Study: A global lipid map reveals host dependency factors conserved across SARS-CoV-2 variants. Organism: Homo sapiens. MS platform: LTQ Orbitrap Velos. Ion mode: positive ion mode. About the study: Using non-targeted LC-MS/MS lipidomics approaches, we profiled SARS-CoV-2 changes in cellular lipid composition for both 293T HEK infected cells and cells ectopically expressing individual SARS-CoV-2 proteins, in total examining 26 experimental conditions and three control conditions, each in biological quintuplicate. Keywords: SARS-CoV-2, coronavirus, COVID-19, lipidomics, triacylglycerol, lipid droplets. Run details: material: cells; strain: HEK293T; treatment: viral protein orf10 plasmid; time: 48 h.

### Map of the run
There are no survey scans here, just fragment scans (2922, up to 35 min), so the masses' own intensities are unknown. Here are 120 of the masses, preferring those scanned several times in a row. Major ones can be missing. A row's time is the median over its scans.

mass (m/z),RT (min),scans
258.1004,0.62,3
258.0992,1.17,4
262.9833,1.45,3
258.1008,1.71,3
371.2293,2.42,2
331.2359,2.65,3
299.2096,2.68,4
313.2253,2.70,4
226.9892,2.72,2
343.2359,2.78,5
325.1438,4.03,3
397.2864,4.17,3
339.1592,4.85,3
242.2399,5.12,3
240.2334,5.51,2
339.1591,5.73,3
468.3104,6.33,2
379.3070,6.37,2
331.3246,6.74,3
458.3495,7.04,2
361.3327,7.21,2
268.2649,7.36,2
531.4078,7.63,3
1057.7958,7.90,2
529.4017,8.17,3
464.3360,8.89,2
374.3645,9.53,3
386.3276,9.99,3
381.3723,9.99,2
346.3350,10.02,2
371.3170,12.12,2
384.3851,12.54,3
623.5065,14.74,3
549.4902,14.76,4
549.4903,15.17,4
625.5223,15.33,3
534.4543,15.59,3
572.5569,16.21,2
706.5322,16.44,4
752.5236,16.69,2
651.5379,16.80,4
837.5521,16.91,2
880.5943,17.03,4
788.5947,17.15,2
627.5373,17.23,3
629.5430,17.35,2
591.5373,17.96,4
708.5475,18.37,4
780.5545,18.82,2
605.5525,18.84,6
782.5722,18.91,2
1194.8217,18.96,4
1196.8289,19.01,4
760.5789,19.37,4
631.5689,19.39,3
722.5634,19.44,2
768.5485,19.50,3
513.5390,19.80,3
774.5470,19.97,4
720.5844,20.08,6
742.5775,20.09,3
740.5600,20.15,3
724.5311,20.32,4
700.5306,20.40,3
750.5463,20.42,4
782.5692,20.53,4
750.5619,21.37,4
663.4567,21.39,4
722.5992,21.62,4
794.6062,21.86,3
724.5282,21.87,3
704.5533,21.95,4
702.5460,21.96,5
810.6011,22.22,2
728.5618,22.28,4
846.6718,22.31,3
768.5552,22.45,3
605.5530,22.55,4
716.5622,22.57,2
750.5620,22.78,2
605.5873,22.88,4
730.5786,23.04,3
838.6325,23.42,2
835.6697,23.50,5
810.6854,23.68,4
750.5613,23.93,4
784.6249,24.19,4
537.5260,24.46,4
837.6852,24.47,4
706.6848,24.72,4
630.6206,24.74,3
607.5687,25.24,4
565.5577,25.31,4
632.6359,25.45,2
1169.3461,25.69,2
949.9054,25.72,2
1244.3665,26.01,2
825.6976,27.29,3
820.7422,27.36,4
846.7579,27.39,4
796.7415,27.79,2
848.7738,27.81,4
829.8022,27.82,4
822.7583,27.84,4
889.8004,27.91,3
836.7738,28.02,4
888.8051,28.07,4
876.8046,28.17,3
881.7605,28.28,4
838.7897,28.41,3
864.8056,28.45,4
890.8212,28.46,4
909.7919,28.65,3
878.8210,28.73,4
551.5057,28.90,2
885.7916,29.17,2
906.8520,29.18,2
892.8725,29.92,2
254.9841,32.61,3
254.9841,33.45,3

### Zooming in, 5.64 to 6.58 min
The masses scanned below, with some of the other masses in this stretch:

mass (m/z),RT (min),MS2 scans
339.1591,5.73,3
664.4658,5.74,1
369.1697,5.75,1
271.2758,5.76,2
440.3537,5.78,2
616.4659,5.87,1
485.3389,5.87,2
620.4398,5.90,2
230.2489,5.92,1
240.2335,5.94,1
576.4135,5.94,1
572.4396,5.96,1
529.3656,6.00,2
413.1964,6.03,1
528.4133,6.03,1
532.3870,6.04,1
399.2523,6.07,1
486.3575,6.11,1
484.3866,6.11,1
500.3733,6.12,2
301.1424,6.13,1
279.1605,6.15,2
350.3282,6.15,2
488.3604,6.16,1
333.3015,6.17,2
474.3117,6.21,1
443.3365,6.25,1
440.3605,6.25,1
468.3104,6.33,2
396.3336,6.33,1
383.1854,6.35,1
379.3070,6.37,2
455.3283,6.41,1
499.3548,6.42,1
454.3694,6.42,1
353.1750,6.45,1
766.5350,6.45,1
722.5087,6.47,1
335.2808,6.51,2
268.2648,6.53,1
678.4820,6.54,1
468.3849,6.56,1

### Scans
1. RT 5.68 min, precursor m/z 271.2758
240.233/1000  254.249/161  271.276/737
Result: [M+H]+ of C16H34N2O; a weak lead is N-[3-(methylamino)propyl]dodecanamide, CCCCCCCCCCCC(=O)NCCCNC or something close to it.
Fragment ions: 271.276 C16H35N2O+ precursor; 254.249 C16H32NO+ loss of NH3; 240.233 C15H30NO+ loss of CH5N

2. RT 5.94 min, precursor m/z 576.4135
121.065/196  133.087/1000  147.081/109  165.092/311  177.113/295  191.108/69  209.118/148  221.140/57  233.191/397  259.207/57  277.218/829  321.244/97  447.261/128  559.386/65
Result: [M+NH4]+ of C30H54O9; best candidate, uncertain: Anapoe-X-114, CC(C)(C)CC(C)(C)c1ccc(OCCOCCOCCOCCOCCOCCOCCOCCO)cc1.
Ranked candidates for C30H54O9 [M+NH4]+: Anapoe-X-114, CC(C)(C)CC(C)(C)c1ccc(OCCOCCOCCOCCOCCOCCOCCOCCO)cc1: 0.61; not listed: 0.39
Fragment ions: 559.386 C30H55O9+ loss of NH3; 447.261 C22H39O9+ loss of C8H19N; 277.218 C18H29O2+; 259.207 C18H27O+; 233.191 C16H25O+; 221.140 C10H21O5+; 209.118 C12H17O3+; 191.108 C12H15O2+; 177.113 C8H17O4+; 165.092 C10H13O2+; 147.081 C10H11O+; 133.087 C6H13O3+; 121.065 C8H9O+

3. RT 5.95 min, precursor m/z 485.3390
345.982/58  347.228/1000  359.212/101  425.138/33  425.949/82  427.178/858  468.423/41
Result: Best ion formula, uncertain: C29H45N2O4+. This scan alone may not settle the call. Some main peaks are unassigned, so the spectrum may be mixed.

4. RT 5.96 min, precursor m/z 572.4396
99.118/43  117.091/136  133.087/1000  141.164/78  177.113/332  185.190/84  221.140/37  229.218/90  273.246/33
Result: [M+NH4]+ of C28H58O10; a weak lead is CCCCCCCCCCOCCOCCOCCOCCOCCOCCOCCOCCOCCO or something close to it. Class: Organooxygen compounds.
Fragment ions: 229.218 C14H29O2+; 185.190 C12H25O+; 177.113 C8H17O4+; 141.164 C10H21+; 133.087 C6H13O3+; 117.091 C6H13O2+; 99.118 C7H15+

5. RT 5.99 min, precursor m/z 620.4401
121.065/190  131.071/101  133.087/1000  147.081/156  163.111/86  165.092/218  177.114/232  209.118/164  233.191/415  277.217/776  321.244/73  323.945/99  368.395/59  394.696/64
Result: C32H62NO10+; most likely C32H58O10 as [M+NH4]+. No structure assigned. Class: Benzene and substituted derivatives.
Ranked candidates for C32H58O10 [M+NH4]+: Igepal CA, CC(C)(C)CC(C)(C)c1ccc(OCCOCCOCCOCCOCCOCCOCCOCCOCCO)cc1: 0.44; CCCCCCCCc1ccc(OCCOCCOCCOCCOCCOCCOCCOCCOCCO)cc1: 0.14; not listed: 0.42
Fragment ions: 321.244 C20H33O3+; 277.217 C18H29O2+; 233.191 C16H25O+; 209.118 C12H17O3+; 177.114 C8H17O4+; 165.092 C10H13O2+; 147.081 C10H11O+; 133.087 C6H13O3+; 131.071 C6H11O3+; 121.065 C8H9O+

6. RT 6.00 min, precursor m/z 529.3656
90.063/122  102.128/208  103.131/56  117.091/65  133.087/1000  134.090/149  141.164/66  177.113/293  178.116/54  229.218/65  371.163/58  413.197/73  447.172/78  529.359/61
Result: Low-mass fragments fit 141.164 C10H21+, 133.087 C6H13O3+, 117.091 C6H13O2+, 102.128 C6H16N+. Commonly read as 133.087 (polyethylene glycol unit), though other structures fit. Tentative formulas, best first: C31H49N2O5+, score 0.38. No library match.

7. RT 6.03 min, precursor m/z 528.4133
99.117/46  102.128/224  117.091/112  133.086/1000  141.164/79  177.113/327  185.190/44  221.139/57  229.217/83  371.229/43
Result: Ion formula C26H58NO9+; adduct and structure open. Class: Organooxygen compounds.
Fragment ions: 371.229 C16H35O9+ loss of C10H23N; 229.217 C14H29O2+; 221.139 C10H21O5+; 185.190 C12H25O+; 177.113 C8H17O4+; 141.164 C10H21+; 133.086 C6H13O3+; 117.091 C6H13O2+; 99.117 C7H15+

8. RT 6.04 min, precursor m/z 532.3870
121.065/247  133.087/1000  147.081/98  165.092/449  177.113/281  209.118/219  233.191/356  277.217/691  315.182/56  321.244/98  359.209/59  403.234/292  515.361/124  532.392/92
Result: [M+NH4]+ of C28H50O8, probably CC(C)(C)CC(C)(C)c1ccc(OCCOCCOCCOCCOCCOCCOCCO)cc1.
Ranked candidates for C28H50O8 [M+NH4]+: CC(C)(C)CC(C)(C)c1ccc(OCCOCCOCCOCCOCCOCCOCCO)cc1: 0.74; not listed: 0.26
Fragment ions: 532.392 C28H54NO8+ precursor; 515.361 C28H51O8+ loss of NH3; 403.234 C20H35O8+ (piece *c1ccc(OCCOCCOCCOCCOCCOCCOCCO)cc1); 359.209 C18H31O7+ loss of C10H23NO; 315.182 C16H27O6+; 277.217 C18H29O2+ (piece *CCOCCOc1ccc(C(C)(C)CC(C)(C)C)cc1); 233.191 C16H25O+ (piece *CCOc1ccc(C(C)(C)CC(C)(C)C)cc1); 209.118 C12H17O3+; 165.092 C10H13O2+; 147.081 C10H11O+; 121.065 C8H9O+

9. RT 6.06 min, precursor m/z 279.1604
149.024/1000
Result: C16H23O4+; most likely C16H22O4 as [M+H]+. No structure assigned.
Ranked candidates for C16H22O4 [M+H]+: Dibutyl phthalate, CCCCOC(=O)c1ccccc1C(=O)OCCCC: 0.35; Diisobutyl phthalate, CC(C)COC(=O)c1ccccc1C(=O)OCC(C)C: 0.08; Octyl hydrogen phthalate, CCCCCCCCOC(=O)c1ccccc1C(=O)O: 0.06; MEHP, CCCCC(CC)COC(=O)c1ccccc1C(=O)O: 0.06; not listed: 0.45
Fragment ions: 149.024 C8H5O3+ loss of C8H18O

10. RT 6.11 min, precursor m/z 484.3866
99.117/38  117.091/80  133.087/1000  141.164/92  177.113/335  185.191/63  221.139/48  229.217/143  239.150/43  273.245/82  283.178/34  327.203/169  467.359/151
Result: [M+NH4]+ of C24H50O8; a weak lead is CCCCCCCCCCOCCOCCOCCOCCOCCOCCOCCO or something close to it. Class: Organooxygen compounds.
Fragment ions: 467.359 C24H51O8+ loss of NH3; 327.203 C14H31O8+ loss of C10H23N; 239.150 C10H23O6+; 229.217 C14H29O2+; 221.139 C10H21O5+; 185.191 C12H25O+; 177.113 C8H17O4+; 141.164 C10H21+; 133.087 C6H13O3+; 117.091 C6H13O2+

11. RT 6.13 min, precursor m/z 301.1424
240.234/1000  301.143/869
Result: Best ion formula, uncertain: C16H22NaO4+.

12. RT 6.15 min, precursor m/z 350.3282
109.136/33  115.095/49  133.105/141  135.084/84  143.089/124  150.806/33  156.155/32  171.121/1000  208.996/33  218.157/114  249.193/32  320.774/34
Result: Best ion formula, uncertain: C19H44NO4+. Another ion of the same compound would help confirm this. Some main peaks are unassigned, so the spectrum may be mixed.

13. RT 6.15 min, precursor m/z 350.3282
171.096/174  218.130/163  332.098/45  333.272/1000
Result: Best ion formula, uncertain: C19H44NO4+. Another ion of the same compound would help confirm this. Some main peaks are unassigned, so the spectrum may be mixed.

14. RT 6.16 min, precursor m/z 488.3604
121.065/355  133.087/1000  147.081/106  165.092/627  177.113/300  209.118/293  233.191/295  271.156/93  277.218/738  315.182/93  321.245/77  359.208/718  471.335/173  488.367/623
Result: [M+NH4]+ of C26H46O7, probably CC(C)(C)CC(C)(C)c1ccc(OCCOCCOCCOCCOCCOCCO)cc1. Class: Benzene and substituted derivatives.
Ranked candidates for C26H46O7 [M+NH4]+: CC(C)(C)CC(C)(C)c1ccc(OCCOCCOCCOCCOCCOCCO)cc1: 0.73; not listed: 0.27
Fragment ions: 471.335 C26H47O7+ loss of NH3; 359.208 C18H31O7+ (piece *c1ccc(OCCOCCOCCOCCOCCOCCO)cc1); 315.182 C16H27O6+ loss of C10H23NO; 271.156 C14H23O5+; 233.191 C16H25O+ (piece *CCOc1ccc(C(C)(C)CC(C)(C)C)cc1); 209.118 C12H17O3+; 165.092 C10H13O2+; 147.081 C10H11O+; 121.065 C8H9O+

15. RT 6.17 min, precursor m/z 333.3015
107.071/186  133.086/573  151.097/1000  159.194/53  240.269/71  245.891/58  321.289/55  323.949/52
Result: [M+H]+ of C19H40O4; a weak lead is 2-[2-(2-tridecoxyethoxy)ethoxy]ethanol, CCCCCCCCCCCCCOCCOCCOCCO or something close to it.
Ranked candidates for C19H40O4 [M+H]+: 2-[2-(2-tridecoxyethoxy)ethoxy]ethanol, CCCCCCCCCCCCCOCCOCCOCCO: 0.34; 2-[2-[2-(11-methyldodecoxy)ethoxy]ethoxy]ethanol, CC(C)CCCCCCCCCCOCCOCCOCCO: 0.08; not listed: 0.58
Fragment ions: 151.097 C6H15O4+ loss of C13H26; 107.071 C4H11O3+

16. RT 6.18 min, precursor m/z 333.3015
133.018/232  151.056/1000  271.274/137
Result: Ion formula C19H41O4+; adduct and structure open. This scan alone may not settle the call. Some main peaks are unassigned, so the spectrum may be mixed.

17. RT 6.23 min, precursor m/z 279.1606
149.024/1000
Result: C16H23O4+; most likely C16H22O4 as [M+H]+. No structure assigned. Class: Benzene and substituted derivatives.
Fragment ions: 149.024 C8H5O3+ loss of C8H18O

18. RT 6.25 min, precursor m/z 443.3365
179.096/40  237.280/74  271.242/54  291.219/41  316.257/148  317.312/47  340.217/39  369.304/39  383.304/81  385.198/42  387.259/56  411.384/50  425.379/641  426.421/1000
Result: Best ion formula, uncertain: C23H48NaO6+. Another ion of the same compound would help confirm this. Some main peaks are unassigned, so the spectrum may be mixed.

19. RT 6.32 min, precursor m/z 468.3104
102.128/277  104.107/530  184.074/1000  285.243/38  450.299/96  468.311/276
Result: Level 3: LPC 14:0 | C22H46NO7P | [M+H]+.
Fragment ions: 468.311 C22H47NO7P+ precursor; 450.299 C22H45NO6P+ loss of H2O; 184.074 C5H15NO4P+; 104.107 C5H14NO+; 102.128 C6H16N+

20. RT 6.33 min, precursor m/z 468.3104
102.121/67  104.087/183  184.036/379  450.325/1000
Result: Best ion formula, uncertain: C22H47NO7P+. Some main peaks are unassigned, so the spectrum may be mixed.

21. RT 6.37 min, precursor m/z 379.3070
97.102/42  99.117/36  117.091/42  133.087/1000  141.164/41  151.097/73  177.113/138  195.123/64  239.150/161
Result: Ion formula C20H43O6+; adduct and structure open.
Fragment ions: 239.150 C10H23O6+ loss of C10H20; 195.123 C8H19O5+ loss of C12H24O; 177.113 C8H17O4+; 151.097 C6H15O4+; 141.164 C10H21+; 133.087 C6H13O3+; 117.091 C6H13O2+; 97.102 C7H13+

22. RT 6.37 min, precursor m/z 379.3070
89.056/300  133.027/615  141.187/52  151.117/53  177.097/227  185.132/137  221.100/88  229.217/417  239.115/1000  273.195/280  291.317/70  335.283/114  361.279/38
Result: Ion formula C20H43O6+; adduct and structure open. This scan alone may not settle the call. Some main peaks are unassigned, so the spectrum may be mixed.

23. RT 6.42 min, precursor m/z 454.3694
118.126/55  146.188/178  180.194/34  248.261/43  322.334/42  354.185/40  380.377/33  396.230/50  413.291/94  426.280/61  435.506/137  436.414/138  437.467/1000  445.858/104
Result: Best ion formula, uncertain: C30H48NO2+. This scan alone may not settle the call. Some main peaks are unassigned, so the spectrum may be mixed.

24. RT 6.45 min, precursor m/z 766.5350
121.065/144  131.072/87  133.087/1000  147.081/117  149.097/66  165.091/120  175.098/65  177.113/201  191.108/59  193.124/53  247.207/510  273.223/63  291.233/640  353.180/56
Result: [M+NH4]+ of C39H72O13; a weak lead is CCCCCCCCCc1ccc(OCCOCCOCCOCCOCCOCCOCCOCCOCCOCCOCCOCCO)cc1 or something close to it.
Ranked candidates for C39H72O13 [M+NH4]+: CCCCCCCCCc1ccc(OCCOCCOCCOCCOCCOCCOCCOCCOCCOCCOCCOCCO)cc1: 0.36; CCC(C)CCC(CC)c1ccc(OCCOCCOCCOCCOCCOCCOCCOCCOCCOCCOCCOCCO)cc1: 0.04; CCCCCCC(C)(C)c1ccc(OCCOCCOCCOCCOCCOCCOCCOCCOCCOCCOCCOCCO)cc1: 0.03; not listed: 0.57
Fragment ions: 291.233 C19H31O2+; 273.223 C19H29O+; 247.207 C17H27O+; 193.124 C12H17O2+; 191.108 C12H15O2+; 177.113 C8H17O4+; 175.098 C8H15O4+; 165.091 C10H13O2+; 149.097 C10H13O+; 147.081 C10H11O+; 133.087 C6H13O3+; 131.072 C6H11O3+; 121.065 C8H9O+

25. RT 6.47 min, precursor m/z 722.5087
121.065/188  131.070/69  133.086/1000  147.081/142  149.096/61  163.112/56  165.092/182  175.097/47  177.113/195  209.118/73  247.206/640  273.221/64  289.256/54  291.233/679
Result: [M+NH4]+ of C37H68O12; a weak lead is CCCCCCCCCc1ccc(OCCOCCOCCOCCOCCOCCOCCOCCOCCOCCOCCO)cc1 or something close to it. Class: Phenol ethers.
Ranked candidates for C37H68O12 [M+NH4]+: CCCCCCCCCc1ccc(OCCOCCOCCOCCOCCOCCOCCOCCOCCOCCOCCO)cc1: 0.39; CCCCCCC(C)(C)c1ccc(OCCOCCOCCOCCOCCOCCOCCOCCOCCOCCOCCO)cc1: 0.05; CCC(C)CCC(CC)c1ccc(OCCOCCOCCOCCOCCOCCOCCOCCOCCOCCOCCO)cc1: 0.05; CCCCCC(C)(CC)c1ccc(OCCOCCOCCOCCOCCOCCOCCOCCOCCOCCOCCO)cc1: 0.04; not listed: 0.47
Fragment ions: 291.233 C19H31O2+; 247.206 C17H27O+; 209.118 C12H17O3+; 177.113 C8H17O4+; 175.097 C8H15O4+; 165.092 C10H13O2+; 163.112 C11H15O+; 149.096 C10H13O+; 147.081 C10H11O+; 133.086 C6H13O3+; 131.070 C6H11O3+; 121.065 C8H9O+

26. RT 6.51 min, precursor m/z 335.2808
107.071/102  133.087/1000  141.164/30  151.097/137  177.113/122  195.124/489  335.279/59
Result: [M+H]+ of C18H38O5; a weak lead is 2-[2-[2-(2-decoxyethoxy)ethoxy]ethoxy]ethanol, CCCCCCCCCCOCCOCCOCCOCCO or something close to it.
Fragment ions: 335.279 C18H39O5+ precursor; 195.124 C8H19O5+ loss of C10H20; 151.097 C6H15O4+ loss of C12H24O; 107.071 C4H11O3+

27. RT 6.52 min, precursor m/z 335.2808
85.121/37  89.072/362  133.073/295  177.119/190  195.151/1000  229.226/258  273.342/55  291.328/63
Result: Ion formula C18H39O5+; adduct and structure open. This scan alone may not settle the call. Some main peaks are unassigned, so the spectrum may be mixed.

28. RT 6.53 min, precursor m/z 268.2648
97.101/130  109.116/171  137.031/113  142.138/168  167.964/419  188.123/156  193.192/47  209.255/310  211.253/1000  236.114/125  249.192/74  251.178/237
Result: Best ion formula, uncertain: C17H34NO+. This scan alone may not settle the call. Some main peaks are unassigned, so the spectrum may be mixed.

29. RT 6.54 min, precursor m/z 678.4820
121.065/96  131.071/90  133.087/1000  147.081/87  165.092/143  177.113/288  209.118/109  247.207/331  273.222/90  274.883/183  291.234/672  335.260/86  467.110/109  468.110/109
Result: [M+NH4]+ of C35H64O11; a weak lead is CCCCCCCCCc1ccc(OCCOCCOCCOCCOCCOCCOCCOCCOCCOCCO)cc1 or something close to it.
Ranked candidates for C35H64O11 [M+NH4]+: CCCCCCCCCc1ccc(OCCOCCOCCOCCOCCOCCOCCOCCOCCOCCO)cc1: 0.34; CC(C)CC(C)CC(C)c1ccc(OCCOCCOCCOCCOCCOCCOCCOCCOCCOCCO)cc1: 0.06; CCC(C)CCC(CC)c1ccc(OCCOCCOCCOCCOCCOCCOCCOCCOCCOCCO)cc1: 0.06; CCCCCCC(C)(C)c1ccc(OCCOCCOCCOCCOCCOCCOCCOCCOCCOCCO)cc1: 0.04; CC(C)CCCCCCc1ccc(OCCOCCOCCOCCOCCOCCOCCOCCOCCOCCO)cc1: 0.03; not listed: 0.47
Fragment ions: 335.260 C21H35O3+; 291.234 C19H31O2+; 273.222 C19H29O+; 247.207 C17H27O+; 209.118 C12H17O3+; 177.113 C8H17O4+; 165.092 C10H13O2+; 147.081 C10H11O+; 133.087 C6H13O3+; 131.071 C6H11O3+; 121.065 C8H9O+

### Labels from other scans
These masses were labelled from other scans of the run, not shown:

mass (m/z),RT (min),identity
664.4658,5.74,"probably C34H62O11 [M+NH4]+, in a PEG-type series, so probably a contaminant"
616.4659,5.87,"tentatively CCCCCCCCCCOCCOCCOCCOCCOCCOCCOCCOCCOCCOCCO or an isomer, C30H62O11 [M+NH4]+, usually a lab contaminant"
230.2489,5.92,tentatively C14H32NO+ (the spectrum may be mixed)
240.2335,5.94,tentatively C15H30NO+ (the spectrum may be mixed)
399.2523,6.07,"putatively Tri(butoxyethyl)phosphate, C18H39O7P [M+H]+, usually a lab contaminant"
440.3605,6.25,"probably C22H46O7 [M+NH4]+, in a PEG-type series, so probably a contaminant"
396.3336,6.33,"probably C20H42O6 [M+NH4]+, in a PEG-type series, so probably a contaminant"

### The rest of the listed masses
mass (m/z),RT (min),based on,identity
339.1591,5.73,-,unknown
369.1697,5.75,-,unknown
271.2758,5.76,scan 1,"tentatively N-[3-(methylamino)propyl]dodecanamide or an isomer, C16H34N2O [M+H]+, usually a lab contaminant"
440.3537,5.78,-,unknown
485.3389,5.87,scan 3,tentatively C29H45N2O4+ (the spectrum may be mixed)
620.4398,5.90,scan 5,"probably C32H58O10 [M+NH4]+, in a PEG-type series, so probably a contaminant"
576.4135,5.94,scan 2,"tentatively Anapoe-X-114, C30H54O9 [M+NH4]+, usually a lab contaminant"
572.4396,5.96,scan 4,"tentatively CCCCCCCCCCOCCOCCOCCOCCOCCOCCOCCOCCOCCO or an isomer, C28H58O10 [M+NH4]+, usually a lab contaminant"
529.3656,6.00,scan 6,unknown
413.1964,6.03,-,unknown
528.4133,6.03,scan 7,"C26H58NO9+, in a PEG-type series, so probably a contaminant"
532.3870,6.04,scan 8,"likely CC(C)(C)CC(C)(C)c1ccc(OCCOCCOCCOCCOCCOCCOCCO)cc1, C28H50O8 [M+NH4]+, usually a lab contaminant"
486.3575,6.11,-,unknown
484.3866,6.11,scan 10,"tentatively CCCCCCCCCCOCCOCCOCCOCCOCCOCCOCCO or an isomer, C24H50O8 [M+NH4]+, usually a lab contaminant"
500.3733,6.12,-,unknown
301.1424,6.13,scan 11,tentatively C16H22NaO4+
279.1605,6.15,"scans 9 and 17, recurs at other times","probably C16H22O4 [M+H]+ (perhaps background, or a peak's tail)"
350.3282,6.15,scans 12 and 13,tentatively C19H44NO4+ (the spectrum may be mixed)
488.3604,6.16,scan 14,"likely CC(C)(C)CC(C)(C)c1ccc(OCCOCCOCCOCCOCCOCCO)cc1, C26H46O7 [M+NH4]+, usually a lab contaminant"
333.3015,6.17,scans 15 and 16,"tentatively 2-[2-(2-tridecoxyethoxy)ethoxy]ethanol or an isomer, C19H40O4 [M+H]+, usually a lab contaminant"
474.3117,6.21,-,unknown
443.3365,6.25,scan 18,tentatively C23H48NaO6+ (the spectrum may be mixed)
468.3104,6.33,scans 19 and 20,"LPC 14:0, C22H46NO7P [M+H]+"
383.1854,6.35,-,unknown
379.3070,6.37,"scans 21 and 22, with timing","probably [M+H]+ of the molecule that gives 396.3336 (C20H42O6), in a PEG-type series, so probably a contaminant"
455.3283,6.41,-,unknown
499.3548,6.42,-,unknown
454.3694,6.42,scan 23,tentatively C30H48NO2+ (the spectrum may be mixed)
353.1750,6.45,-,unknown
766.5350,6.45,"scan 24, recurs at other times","tentatively CCCCCCCCCc1ccc(OCCOCCOCCOCCOCCOCCOCCOCCOCCOCCOCCOCCO)cc1 or an isomer, C39H72O13 [M+NH4]+, usually a lab contaminant (perhaps background, or a peak's tail)"
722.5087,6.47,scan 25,"tentatively CCCCCCCCCc1ccc(OCCOCCOCCOCCOCCOCCOCCOCCOCCOCCOCCO)cc1 or an isomer, C37H68O12 [M+NH4]+, usually a lab contaminant"
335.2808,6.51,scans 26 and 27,"tentatively 2-[2-[2-(2-decoxyethoxy)ethoxy]ethoxy]ethanol or an isomer, C18H38O5 [M+H]+, usually a lab contaminant"
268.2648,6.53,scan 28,tentatively C17H34NO+ (the spectrum may be mixed)
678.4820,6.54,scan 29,"tentatively CCCCCCCCCc1ccc(OCCOCCOCCOCCOCCOCCOCCOCCOCCOCCO)cc1 or an isomer, C35H64O11 [M+NH4]+, usually a lab contaminant"
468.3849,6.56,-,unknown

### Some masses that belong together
- At 6.33 min, 2 masses probably come from one molecule, C20H42O6, in a PEG-type series, so probably a contaminant: 396.3336 [M+NH4]+ and 379.3070 [M+H]+.